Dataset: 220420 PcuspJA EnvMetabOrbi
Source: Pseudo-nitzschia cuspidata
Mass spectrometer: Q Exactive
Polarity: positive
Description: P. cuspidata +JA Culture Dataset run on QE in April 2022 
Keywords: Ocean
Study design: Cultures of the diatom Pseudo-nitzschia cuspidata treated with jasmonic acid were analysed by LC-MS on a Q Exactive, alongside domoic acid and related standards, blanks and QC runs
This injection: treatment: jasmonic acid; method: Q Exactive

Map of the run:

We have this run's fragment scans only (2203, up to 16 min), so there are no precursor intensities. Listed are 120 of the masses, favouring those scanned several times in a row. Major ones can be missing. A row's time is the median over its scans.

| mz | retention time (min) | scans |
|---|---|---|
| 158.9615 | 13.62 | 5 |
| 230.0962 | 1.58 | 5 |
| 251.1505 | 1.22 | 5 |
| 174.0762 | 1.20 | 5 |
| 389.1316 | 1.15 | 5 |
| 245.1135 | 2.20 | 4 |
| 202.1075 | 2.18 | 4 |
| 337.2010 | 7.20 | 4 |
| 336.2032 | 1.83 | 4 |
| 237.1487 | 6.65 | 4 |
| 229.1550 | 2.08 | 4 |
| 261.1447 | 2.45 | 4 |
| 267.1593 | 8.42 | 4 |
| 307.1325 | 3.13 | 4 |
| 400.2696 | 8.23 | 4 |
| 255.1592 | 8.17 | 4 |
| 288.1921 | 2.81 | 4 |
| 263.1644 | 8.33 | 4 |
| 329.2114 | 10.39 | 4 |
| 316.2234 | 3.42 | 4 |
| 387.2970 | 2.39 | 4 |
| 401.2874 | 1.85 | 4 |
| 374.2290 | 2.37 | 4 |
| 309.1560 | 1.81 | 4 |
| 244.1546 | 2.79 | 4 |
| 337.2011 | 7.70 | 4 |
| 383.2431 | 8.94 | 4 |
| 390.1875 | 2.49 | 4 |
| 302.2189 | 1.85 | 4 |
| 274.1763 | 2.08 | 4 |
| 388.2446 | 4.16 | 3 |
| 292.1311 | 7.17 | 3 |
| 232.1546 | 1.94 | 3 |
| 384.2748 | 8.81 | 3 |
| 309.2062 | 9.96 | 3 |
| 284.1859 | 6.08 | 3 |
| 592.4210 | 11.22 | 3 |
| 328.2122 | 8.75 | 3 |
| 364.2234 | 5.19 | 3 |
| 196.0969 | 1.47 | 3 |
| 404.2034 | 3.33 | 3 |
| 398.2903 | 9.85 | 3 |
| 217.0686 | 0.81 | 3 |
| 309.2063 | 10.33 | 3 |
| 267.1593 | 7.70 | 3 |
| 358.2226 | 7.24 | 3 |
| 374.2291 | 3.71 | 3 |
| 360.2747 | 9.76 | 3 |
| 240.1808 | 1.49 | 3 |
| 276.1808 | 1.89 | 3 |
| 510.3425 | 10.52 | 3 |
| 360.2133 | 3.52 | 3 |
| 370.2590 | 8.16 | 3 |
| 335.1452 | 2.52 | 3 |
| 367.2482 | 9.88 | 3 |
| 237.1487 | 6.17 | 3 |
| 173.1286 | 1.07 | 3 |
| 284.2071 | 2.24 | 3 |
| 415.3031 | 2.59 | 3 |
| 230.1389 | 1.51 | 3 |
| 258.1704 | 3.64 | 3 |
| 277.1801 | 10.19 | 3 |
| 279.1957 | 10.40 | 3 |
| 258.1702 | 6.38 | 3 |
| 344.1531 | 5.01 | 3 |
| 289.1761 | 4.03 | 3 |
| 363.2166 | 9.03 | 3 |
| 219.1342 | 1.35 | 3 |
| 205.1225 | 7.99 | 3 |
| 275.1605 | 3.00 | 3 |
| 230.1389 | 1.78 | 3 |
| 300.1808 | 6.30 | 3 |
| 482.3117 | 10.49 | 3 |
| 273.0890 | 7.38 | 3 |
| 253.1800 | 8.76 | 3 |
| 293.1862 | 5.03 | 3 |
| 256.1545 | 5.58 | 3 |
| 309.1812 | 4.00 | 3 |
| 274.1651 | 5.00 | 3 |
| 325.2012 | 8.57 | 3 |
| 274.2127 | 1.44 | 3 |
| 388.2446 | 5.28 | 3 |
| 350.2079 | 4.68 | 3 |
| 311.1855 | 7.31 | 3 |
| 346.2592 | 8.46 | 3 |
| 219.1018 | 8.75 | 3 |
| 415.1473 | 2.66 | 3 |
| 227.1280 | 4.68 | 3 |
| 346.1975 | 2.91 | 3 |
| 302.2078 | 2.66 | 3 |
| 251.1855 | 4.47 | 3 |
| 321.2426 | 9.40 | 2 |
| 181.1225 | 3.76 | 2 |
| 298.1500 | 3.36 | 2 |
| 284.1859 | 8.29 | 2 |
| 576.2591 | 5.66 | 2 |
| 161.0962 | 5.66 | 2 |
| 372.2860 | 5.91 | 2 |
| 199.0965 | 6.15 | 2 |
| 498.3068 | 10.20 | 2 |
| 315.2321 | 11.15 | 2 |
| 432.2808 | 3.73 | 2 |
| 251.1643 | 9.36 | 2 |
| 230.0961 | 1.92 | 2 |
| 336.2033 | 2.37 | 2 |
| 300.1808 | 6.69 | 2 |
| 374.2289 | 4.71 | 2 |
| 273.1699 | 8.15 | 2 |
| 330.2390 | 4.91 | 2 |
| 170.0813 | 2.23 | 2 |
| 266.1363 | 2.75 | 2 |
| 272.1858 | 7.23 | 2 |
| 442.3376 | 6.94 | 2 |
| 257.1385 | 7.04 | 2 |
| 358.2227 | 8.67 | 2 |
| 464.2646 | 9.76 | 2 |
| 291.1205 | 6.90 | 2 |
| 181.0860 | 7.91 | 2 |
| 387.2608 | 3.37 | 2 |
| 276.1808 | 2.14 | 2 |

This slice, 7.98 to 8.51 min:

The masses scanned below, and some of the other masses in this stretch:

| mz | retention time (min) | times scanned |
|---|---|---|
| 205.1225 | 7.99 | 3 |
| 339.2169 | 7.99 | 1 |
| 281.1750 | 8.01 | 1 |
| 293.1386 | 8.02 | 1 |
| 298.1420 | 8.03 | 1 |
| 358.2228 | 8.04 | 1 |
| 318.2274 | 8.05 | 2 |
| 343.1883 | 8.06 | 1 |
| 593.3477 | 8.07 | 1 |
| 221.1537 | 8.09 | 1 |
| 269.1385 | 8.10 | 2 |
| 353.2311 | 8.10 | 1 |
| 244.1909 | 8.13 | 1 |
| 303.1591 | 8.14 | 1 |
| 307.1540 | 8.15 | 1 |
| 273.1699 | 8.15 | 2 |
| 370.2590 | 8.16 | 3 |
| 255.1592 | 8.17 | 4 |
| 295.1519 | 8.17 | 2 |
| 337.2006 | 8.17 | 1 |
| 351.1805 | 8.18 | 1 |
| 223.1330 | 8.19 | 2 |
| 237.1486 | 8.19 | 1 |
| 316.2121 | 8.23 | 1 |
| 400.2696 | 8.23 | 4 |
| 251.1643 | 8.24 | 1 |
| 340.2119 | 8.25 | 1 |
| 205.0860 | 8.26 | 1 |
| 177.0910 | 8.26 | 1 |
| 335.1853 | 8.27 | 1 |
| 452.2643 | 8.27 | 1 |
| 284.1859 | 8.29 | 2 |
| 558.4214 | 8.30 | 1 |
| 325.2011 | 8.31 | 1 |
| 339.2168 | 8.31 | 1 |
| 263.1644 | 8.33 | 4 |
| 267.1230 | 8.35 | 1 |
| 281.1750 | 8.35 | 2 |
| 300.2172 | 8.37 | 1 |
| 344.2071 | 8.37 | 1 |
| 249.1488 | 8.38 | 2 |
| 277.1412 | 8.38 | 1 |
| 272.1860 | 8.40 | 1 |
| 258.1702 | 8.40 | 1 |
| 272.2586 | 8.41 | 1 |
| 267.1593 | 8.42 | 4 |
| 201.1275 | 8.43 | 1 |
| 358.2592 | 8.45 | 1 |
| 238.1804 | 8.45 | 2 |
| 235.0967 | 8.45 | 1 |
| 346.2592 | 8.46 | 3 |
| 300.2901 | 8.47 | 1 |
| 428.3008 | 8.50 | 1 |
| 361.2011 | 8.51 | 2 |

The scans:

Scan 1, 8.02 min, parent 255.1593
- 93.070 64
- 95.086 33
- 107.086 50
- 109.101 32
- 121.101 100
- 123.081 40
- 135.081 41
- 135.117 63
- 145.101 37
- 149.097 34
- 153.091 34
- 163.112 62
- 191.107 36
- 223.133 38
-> The ion is C14H23O4+.
Peak formulas, by exact mass:
- 223.133 C13H19O3+
- 191.107 C12H15O2+
- 163.112 C11H15O+
- 153.091 C9H13O2+
- 149.097 C10H13O+
- 145.101 C11H13+
- 135.117 C10H15+
- 135.081 C9H11O+
- 109.101 C8H13+
- 107.086 C8H11+
- 95.086 C7H11+
- 93.070 C7H9+

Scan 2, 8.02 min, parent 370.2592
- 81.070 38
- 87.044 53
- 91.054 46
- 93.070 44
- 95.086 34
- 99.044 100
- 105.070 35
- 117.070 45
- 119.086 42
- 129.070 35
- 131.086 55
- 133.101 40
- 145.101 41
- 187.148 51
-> The ion is C20H36NO5+.
Peak formulas, by exact mass:
- 187.148 C14H19+
- 145.101 C11H13+
- 131.086 C10H11+
- 129.070 C10H9+
- 119.086 C9H11+
- 117.070 C9H9+
- 105.070 C8H9+
- 99.044 C5H7O2+
- 95.086 C7H11+
- 93.070 C7H9+
- 91.054 C7H7+
- 87.044 C4H7O2+
- 81.070 C6H9+

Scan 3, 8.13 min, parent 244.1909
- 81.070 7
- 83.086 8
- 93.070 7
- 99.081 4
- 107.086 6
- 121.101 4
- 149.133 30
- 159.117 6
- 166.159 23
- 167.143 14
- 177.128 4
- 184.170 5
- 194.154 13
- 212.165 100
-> Ion C13H26NO3+, likely [M+H]+ of C13H25NO3; structure open. Likely class: Fatty Acyls.
Peak formulas, by exact mass:
- 212.165 C12H22NO2+
- 194.154 C12H20NO+
- 184.170 C11H22NO+
- 177.128 C12H17O+
- 167.143 C11H19O+
- 166.159 C11H20N+
- 159.117 C12H15+
- 149.133 C11H17+
- 107.086 C8H11+
- 93.070 C7H9+
- 83.086 C6H11+
- 81.070 C6H9+

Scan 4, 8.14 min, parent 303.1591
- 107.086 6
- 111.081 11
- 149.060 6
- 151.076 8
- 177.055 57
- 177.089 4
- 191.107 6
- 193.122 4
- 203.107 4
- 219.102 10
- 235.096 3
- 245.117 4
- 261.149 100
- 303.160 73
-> Tentative composition C18H23O4+. The call may need more than this one scan.
Peak formulas, by exact mass:
- 303.160 C18H23O4+ precursor
- 261.149 C16H21O3+
- 219.102 C13H15O3+
- 203.107 C13H15O2+
- 193.122 C12H17O2+
- 191.107 C12H15O2+
- 177.055 C10H9O3+
- 151.076 C9H11O2+
- 149.060 C9H9O2+
- 111.081 C7H11O+
- 107.086 C8H11+

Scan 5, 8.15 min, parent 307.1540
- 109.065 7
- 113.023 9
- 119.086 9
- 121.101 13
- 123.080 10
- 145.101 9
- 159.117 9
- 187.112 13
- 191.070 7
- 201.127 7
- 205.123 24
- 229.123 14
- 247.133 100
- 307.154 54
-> The ion is C17H23O5+.
Peak formulas, by exact mass:
- 307.154 C17H23O5+ precursor
- 247.133 C15H19O3+
- 229.123 C15H17O2+
- 205.123 C13H17O2+
- 201.127 C14H17O+
- 191.070 C11H11O3+
- 187.112 C13H15O+
- 159.117 C12H15+
- 145.101 C11H13+
- 119.086 C9H11+
- 113.023 C5H5O3+
- 109.065 C7H9O+

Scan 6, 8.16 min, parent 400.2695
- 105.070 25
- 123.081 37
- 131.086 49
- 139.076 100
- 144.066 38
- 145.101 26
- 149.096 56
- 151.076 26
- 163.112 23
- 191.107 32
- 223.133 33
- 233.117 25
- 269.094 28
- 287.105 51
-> The ion is C21H38NO6+. A better scan would help confirm this.
Peak formulas, by exact mass:
- 223.133 C13H19O3+
- 191.107 C12H15O2+
- 163.112 C11H15O+
- 151.076 C9H11O2+
- 149.096 C10H13O+
- 145.101 C11H13+
- 139.076 C8H11O2+
- 131.086 C10H11+
- 105.070 C8H9+

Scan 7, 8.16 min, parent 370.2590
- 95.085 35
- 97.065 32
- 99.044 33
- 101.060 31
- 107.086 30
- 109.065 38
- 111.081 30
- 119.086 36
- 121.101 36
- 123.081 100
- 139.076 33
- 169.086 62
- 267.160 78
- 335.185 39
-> Ion C20H36NO5+, likely [M+NH4]+ of C20H32O5; structure open.
Peak formulas, by exact mass:
- 267.160 C15H23O4+
- 169.086 C9H13O3+
- 139.076 C8H11O2+
- 119.086 C9H11+
- 111.081 C7H11O+
- 109.065 C7H9O+
- 107.086 C8H11+
- 101.060 C5H9O2+
- 99.044 C5H7O2+
- 97.065 C6H9O+
- 95.085 C7H11+

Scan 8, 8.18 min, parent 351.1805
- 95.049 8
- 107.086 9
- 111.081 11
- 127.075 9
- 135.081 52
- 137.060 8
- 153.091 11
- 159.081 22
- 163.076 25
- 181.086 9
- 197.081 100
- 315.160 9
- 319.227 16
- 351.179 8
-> Ion C19H27O6+, likely [M+H]+ of C19H26O6; structure open.
Peak formulas, by exact mass:
- 351.179 C19H27O6+ precursor
- 315.160 C19H23O4+
- 197.081 C10H13O4+
- 181.086 C10H13O3+
- 163.076 C10H11O2+
- 159.081 C11H11O+
- 153.091 C9H13O2+
- 137.060 C8H9O2+
- 135.081 C9H11O+
- 127.075 C7H11O2+
- 111.081 C7H11O+
- 107.086 C8H11+
- 95.049 C6H7O+

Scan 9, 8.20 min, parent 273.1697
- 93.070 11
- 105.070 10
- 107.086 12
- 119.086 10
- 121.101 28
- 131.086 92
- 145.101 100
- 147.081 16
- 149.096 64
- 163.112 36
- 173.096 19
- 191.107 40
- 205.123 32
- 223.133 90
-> Ion C14H25O5+, likely [M+H]+ of C14H24O5; structure open.
Peak formulas, by exact mass:
- 223.133 C13H19O3+
- 205.123 C13H17O2+
- 191.107 C12H15O2+
- 173.096 C12H13O+
- 163.112 C11H15O+
- 149.096 C10H13O+
- 147.081 C10H11O+
- 145.101 C11H13+
- 131.086 C10H11+
- 119.086 C9H11+
- 107.086 C8H11+
- 105.070 C8H9+
- 93.070 C7H9+

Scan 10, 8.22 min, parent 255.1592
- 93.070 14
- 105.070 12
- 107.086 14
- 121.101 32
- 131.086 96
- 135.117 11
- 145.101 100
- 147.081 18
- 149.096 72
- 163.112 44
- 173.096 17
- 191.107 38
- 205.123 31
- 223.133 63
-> Ion C14H23O4+, likely [M+H]+ of C14H22O4; structure open. Likely class: Fatty Acyls.
Peak formulas, by exact mass:
- 223.133 C13H19O3+
- 205.123 C13H17O2+
- 191.107 C12H15O2+
- 173.096 C12H13O+
- 163.112 C11H15O+
- 149.096 C10H13O+
- 145.101 C11H13+
- 135.117 C10H15+
- 131.086 C10H11+
- 107.086 C8H11+
- 105.070 C8H9+
- 93.070 C7H9+

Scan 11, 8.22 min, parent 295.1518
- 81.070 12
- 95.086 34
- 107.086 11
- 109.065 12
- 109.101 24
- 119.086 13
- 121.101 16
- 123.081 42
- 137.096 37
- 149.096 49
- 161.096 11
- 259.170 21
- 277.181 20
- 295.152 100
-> Elutes with scan 9, and together they fit one molecule, C14H24O5, as [M+H]+ there and [M+Na]+ here. The ion is then C14H24NaO5+.
Peak formulas, by exact mass:
- 295.152 C14H24NaO5+ precursor
- 161.096 C11H13O+
- 149.096 C10H13O+
- 137.096 C9H13O+
- 119.086 C9H11+
- 109.101 C8H13+
- 109.065 C7H9O+
- 107.086 C8H11+
- 95.086 C7H11+
- 81.070 C6H9+

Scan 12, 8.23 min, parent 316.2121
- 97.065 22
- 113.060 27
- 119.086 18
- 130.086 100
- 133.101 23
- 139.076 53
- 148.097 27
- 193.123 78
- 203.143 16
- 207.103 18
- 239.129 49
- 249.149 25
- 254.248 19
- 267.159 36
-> Tentative composition C16H30NO5+.
Peak formulas, by exact mass:
- 267.159 C15H23O4+
- 249.149 C15H21O3+
- 239.129 C13H19O4+
- 203.143 C14H19O+
- 148.097 C6H14NO3+
- 139.076 C8H11O2+
- 130.086 C6H12NO2+
- 119.086 C9H11+
- 113.060 C6H9O2+
- 97.065 C6H9O+

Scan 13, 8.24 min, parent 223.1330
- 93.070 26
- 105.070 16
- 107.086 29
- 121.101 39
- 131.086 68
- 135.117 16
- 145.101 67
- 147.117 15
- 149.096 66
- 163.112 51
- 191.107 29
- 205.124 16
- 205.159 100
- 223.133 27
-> The ion is C13H19O3+.
Peak formulas, by exact mass:
- 223.133 C13H19O3+ precursor
- 205.124 C13H17O2+
- 191.107 C12H15O2+
- 163.112 C11H15O+
- 149.096 C10H13O+
- 147.117 C11H15+
- 145.101 C11H13+
- 135.117 C10H15+
- 131.086 C10H11+
- 107.086 C8H11+
- 105.070 C8H9+
- 93.070 C7H9+

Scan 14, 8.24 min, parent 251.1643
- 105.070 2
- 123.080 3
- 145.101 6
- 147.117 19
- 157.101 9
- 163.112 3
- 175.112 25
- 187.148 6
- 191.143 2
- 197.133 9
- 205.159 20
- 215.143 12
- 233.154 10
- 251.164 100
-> Level 3: related to the [M+H]+ ion of parthenolide, C=C1C(=O)OC2C1CCC(C)=CCCC1(C)OC21, with +H2 (+2.0157 Da). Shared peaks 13, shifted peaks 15. Ion C15H23O3+, neutral C15H22O3. The formula is firmer than the structure.
Peak formulas, by exact mass:
- 251.164 C15H23O3+ precursor
- 233.154 C15H21O2+
- 215.143 C15H19O+
- 205.159 C14H21O+
- 197.133 C15H17+
- 191.143 C13H19O+
- 187.148 C14H19+
- 175.112 C12H15O+
- 163.112 C11H15O+
- 157.101 C12H13+
- 147.117 C11H15+
- 145.101 C11H13+
- 105.070 C8H9+

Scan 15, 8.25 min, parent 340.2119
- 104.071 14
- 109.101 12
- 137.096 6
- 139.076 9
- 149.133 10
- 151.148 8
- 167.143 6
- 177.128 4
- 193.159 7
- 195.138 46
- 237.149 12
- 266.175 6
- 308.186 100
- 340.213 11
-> Ion C18H30NO5+, likely [M+H]+ of C18H29NO5; structure open.
Peak formulas, by exact mass:
- 340.213 C18H30NO5+ precursor
- 308.186 C17H26NO4+
- 266.175 C15H24NO3+
- 237.149 C14H21O3+
- 195.138 C12H19O2+
- 193.159 C13H21O+
- 177.128 C12H17O+
- 167.143 C11H19O+
- 151.148 C11H19+
- 149.133 C11H17+
- 139.076 C8H11O2+
- 137.096 C9H13O+
- 109.101 C8H13+
- 104.071 C4H10NO2+

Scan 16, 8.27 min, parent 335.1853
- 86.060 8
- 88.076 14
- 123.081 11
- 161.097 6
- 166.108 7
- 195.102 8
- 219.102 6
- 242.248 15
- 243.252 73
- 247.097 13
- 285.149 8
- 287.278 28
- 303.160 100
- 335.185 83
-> Ion C19H27O5+, likely [M+H]+ of C19H26O5; structure open.

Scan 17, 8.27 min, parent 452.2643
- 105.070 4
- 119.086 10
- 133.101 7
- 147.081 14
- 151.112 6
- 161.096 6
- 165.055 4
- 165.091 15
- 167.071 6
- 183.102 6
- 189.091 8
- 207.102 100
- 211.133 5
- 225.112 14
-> Ion C24H38NO7+, likely [M+NH4]+ of C24H34O7; structure open.
Peak formulas, by exact mass:
- 225.112 C12H17O4+
- 211.133 C12H19O3+
- 207.102 C12H15O3+
- 189.091 C12H13O2+
- 183.102 C10H15O3+
- 167.071 C9H11O3+
- 165.091 C10H13O2+
- 165.055 C9H9O3+
- 161.096 C11H13O+
- 151.112 C10H15O+
- 147.081 C10H11O+
- 119.086 C9H11+

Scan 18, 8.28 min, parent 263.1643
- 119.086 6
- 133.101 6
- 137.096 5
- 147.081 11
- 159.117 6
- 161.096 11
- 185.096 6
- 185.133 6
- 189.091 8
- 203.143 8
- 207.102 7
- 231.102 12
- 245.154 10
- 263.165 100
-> The ion is C16H23O3+.
Peak formulas, by exact mass:
- 263.165 C16H23O3+ precursor
- 245.154 C16H21O2+
- 207.102 C12H15O3+
- 203.143 C14H19O+
- 189.091 C12H13O2+
- 185.133 C14H17+
- 185.096 C13H13O+
- 161.096 C11H13O+
- 159.117 C12H15+
- 147.081 C10H11O+
- 137.096 C9H13O+
- 119.086 C9H11+

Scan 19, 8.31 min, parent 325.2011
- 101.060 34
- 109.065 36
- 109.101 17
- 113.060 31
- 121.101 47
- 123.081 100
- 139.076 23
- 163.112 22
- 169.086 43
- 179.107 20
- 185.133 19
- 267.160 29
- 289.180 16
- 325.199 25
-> The ion is C18H29O5+.
Peak formulas, by exact mass:
- 325.199 C18H29O5+ precursor
- 289.180 C18H25O3+
- 267.160 C15H23O4+
- 179.107 C11H15O2+
- 169.086 C9H13O3+
- 163.112 C11H15O+
- 139.076 C8H11O2+
- 113.060 C6H9O2+
- 109.101 C8H13+
- 109.065 C7H9O+
- 101.060 C5H9O2+

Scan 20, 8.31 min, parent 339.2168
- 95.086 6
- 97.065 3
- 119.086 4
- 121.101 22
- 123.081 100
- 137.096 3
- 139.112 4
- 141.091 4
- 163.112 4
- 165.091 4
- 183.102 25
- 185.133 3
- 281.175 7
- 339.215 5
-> The ion is C19H31O5+.
Peak formulas, by exact mass:
- 339.215 C19H31O5+ precursor
- 281.175 C16H25O4+
- 183.102 C10H15O3+
- 163.112 C11H15O+
- 139.112 C9H15O+
- 119.086 C9H11+
- 95.086 C7H11+

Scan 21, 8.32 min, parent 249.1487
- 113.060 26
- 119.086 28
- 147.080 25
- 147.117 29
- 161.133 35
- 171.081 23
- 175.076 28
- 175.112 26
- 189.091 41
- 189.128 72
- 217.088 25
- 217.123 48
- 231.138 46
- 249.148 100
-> The ion is C15H21O3+.
Peak formulas, by exact mass:
- 249.148 C15H21O3+ precursor
- 231.138 C15H19O2+
- 217.123 C14H17O2+
- 189.128 C13H17O+
- 189.091 C12H13O2+
- 175.112 C12H15O+
- 175.076 C11H11O2+
- 171.081 C12H11O+
- 161.133 C12H17+
- 147.117 C11H15+
- 147.080 C10H11O+
- 119.086 C9H11+
- 113.060 C6H9O2+

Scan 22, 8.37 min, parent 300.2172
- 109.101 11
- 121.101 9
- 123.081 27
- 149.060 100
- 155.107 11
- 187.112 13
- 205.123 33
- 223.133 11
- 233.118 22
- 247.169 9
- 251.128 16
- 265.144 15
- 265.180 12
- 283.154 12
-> Ion C16H30NO4+, likely [M+NH4]+ of C16H26O4; structure open.
Peak formulas, by exact mass:
- 265.180 C16H25O3+
- 247.169 C16H23O2+
- 223.133 C13H19O3+
- 205.123 C13H17O2+
- 187.112 C13H15O+
- 155.107 C9H15O2+
- 149.060 C9H9O2+
- 109.101 C8H13+

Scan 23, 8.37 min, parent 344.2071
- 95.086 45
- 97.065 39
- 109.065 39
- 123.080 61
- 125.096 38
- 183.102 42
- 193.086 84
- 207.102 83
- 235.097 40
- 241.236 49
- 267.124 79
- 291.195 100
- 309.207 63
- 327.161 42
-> Tentative composition C17H30NO6+. The call may need more than this one scan.
Peak formulas, by exact mass:
- 267.124 C14H19O5+
- 183.102 C10H15O3+
- 125.096 C8H13O+
- 109.065 C7H9O+
- 97.065 C6H9O+
- 95.086 C7H11+

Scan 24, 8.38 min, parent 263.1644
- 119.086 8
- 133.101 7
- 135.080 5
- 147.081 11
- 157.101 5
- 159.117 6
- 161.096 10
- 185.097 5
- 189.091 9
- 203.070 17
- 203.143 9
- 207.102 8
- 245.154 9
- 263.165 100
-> The ion is C16H23O3+.
Peak formulas, by exact mass:
- 263.165 C16H23O3+ precursor
- 245.154 C16H21O2+
- 207.102 C12H15O3+
- 203.143 C14H19O+
- 189.091 C12H13O2+
- 185.097 C13H13O+
- 161.096 C11H13O+
- 159.117 C12H15+
- 157.101 C12H13+
- 147.081 C10H11O+
- 135.080 C9H11O+
- 119.086 C9H11+

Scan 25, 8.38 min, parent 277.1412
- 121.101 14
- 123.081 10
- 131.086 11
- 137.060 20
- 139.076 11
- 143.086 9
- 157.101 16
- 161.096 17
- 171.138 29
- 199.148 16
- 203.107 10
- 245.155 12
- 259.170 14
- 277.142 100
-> Ion C14H22NaO4+, likely [M+Na]+ of C14H22O4; structure open. Another ion of the same compound would help confirm this.
Peak formulas, by exact mass:
- 277.142 C14H22NaO4+ precursor
- 203.107 C13H15O2+
- 171.138 C10H19O2+
- 161.096 C11H13O+
- 157.101 C12H13+
- 143.086 C11H11+
- 139.076 C8H11O2+
- 137.060 C8H9O2+
- 131.086 C10H11+

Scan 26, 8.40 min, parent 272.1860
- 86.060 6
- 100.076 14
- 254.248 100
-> Elutes with scan 25, and the two masses fit one molecule, C14H22O4, as [M+Na]+ there and [M+NH4]+ here. That would make the ion C14H26NO4+.

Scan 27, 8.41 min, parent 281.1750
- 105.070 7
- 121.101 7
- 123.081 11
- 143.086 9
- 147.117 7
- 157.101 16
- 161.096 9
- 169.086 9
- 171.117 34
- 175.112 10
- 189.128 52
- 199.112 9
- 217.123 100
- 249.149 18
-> Ion C16H25O4+, likely [M+H]+ of C16H24O4; structure open.
Peak formulas, by exact mass:
- 249.149 C15H21O3+
- 217.123 C14H17O2+
- 199.112 C14H15O+
- 189.128 C13H17O+
- 175.112 C12H15O+
- 171.117 C13H15+
- 169.086 C9H13O3+
- 161.096 C11H13O+
- 147.117 C11H15+
- 143.086 C11H11+
- 105.070 C8H9+

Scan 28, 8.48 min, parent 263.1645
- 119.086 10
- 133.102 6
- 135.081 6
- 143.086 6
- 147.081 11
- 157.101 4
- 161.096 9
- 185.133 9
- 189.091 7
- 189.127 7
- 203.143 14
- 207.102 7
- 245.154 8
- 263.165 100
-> Comes out with scan 27, and together they fit one molecule, C16H24O4, as [M+H]+ there and [M+H-H2O]+ here. So this ion is probably C16H23O3+.
Peak formulas, by exact mass:
- 263.165 C16H23O3+ precursor
- 245.154 C16H21O2+
- 203.143 C14H19O+
- 189.127 C13H17O+
- 189.091 C12H13O2+
- 185.133 C14H17+
- 161.096 C11H13O+
- 157.101 C12H13+
- 147.081 C10H11O+
- 143.086 C11H11+
- 135.081 C9H11O+
- 119.086 C9H11+

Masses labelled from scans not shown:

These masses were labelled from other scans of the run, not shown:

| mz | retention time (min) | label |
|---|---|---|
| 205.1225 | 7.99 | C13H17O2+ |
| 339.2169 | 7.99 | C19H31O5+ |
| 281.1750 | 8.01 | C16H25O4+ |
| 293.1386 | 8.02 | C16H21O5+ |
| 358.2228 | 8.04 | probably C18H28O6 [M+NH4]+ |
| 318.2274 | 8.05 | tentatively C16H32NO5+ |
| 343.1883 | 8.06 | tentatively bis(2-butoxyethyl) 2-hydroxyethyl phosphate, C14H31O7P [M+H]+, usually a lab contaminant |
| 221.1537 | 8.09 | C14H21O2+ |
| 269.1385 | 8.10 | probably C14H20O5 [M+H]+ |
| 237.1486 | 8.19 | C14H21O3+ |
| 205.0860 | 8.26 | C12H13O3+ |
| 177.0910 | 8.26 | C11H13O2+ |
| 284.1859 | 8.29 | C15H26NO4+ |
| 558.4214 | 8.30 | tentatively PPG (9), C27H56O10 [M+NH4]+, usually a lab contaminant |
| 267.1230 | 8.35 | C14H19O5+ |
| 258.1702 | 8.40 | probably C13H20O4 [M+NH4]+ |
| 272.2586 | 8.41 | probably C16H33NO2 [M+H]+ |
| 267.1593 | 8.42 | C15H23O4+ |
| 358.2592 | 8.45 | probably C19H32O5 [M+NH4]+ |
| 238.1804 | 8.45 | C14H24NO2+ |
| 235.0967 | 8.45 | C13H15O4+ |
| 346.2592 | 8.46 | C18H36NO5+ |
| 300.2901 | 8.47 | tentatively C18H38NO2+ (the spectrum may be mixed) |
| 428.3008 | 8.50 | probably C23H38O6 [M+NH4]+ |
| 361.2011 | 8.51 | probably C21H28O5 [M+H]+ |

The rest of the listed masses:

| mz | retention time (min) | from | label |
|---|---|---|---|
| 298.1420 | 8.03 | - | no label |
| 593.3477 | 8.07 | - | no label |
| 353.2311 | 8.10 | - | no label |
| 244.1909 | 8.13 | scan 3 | probably C13H25NO3 [M+H]+ |
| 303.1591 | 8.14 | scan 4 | tentatively C18H23O4+ |
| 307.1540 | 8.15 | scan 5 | C17H23O5+ |
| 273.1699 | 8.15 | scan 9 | probably C14H24O5 [M+H]+ |
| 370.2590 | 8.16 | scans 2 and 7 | probably C20H32O5 [M+NH4]+ |
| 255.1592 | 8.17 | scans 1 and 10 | probably C14H22O4 [M+H]+ |
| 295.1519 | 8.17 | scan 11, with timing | probably [M+Na]+ of the molecule that gives 273.1699 (C14H24O5) |
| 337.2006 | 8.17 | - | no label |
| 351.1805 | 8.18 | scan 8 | probably C19H26O6 [M+H]+ |
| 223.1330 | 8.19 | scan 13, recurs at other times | C13H19O3+ (perhaps background, or a peak's tail) |
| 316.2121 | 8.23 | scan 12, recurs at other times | tentatively C16H30NO5+ (perhaps background, or a peak's tail) |
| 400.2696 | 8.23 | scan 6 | probably C21H38NO6+ |
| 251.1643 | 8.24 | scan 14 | probably C15H22O3 [M+H]+ |
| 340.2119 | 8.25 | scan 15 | probably C18H29NO5 [M+H]+ |
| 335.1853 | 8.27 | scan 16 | probably C19H26O5 [M+H]+ |
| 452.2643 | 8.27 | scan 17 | probably C24H34O7 [M+NH4]+ |
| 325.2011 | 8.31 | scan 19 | C18H29O5+ |
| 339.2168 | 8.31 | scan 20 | C19H31O5+ |
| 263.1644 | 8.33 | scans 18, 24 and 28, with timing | probably [M+H-H2O]+ of the molecule that gives 281.1750 (C16H24O4) |
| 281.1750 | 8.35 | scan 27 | probably C16H24O4 [M+H]+ |
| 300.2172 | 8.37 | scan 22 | probably C16H26O4 [M+NH4]+ |
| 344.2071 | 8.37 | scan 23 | tentatively C17H30NO6+ |
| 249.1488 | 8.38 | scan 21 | C15H21O3+ |
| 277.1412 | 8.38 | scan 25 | probably C14H22O4 [M+Na]+ |
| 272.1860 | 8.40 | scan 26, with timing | probably [M+NH4]+ of the molecule that gives 277.1412 (C14H22O4) |
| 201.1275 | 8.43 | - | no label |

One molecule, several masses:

- At 8.15 min, 2 masses probably come from one molecule, C14H24O5: 273.1699 [M+H]+ and 295.1519 [M+Na]+.
- At 8.35 min, 2 masses probably come from one molecule, C16H24O4: 281.1750 [M+H]+ and 263.1644 [M+H-H2O]+.
- At 8.38 min, 2 masses probably come from one molecule, C14H22O4: 277.1412 [M+Na]+ and 272.1860 [M+NH4]+.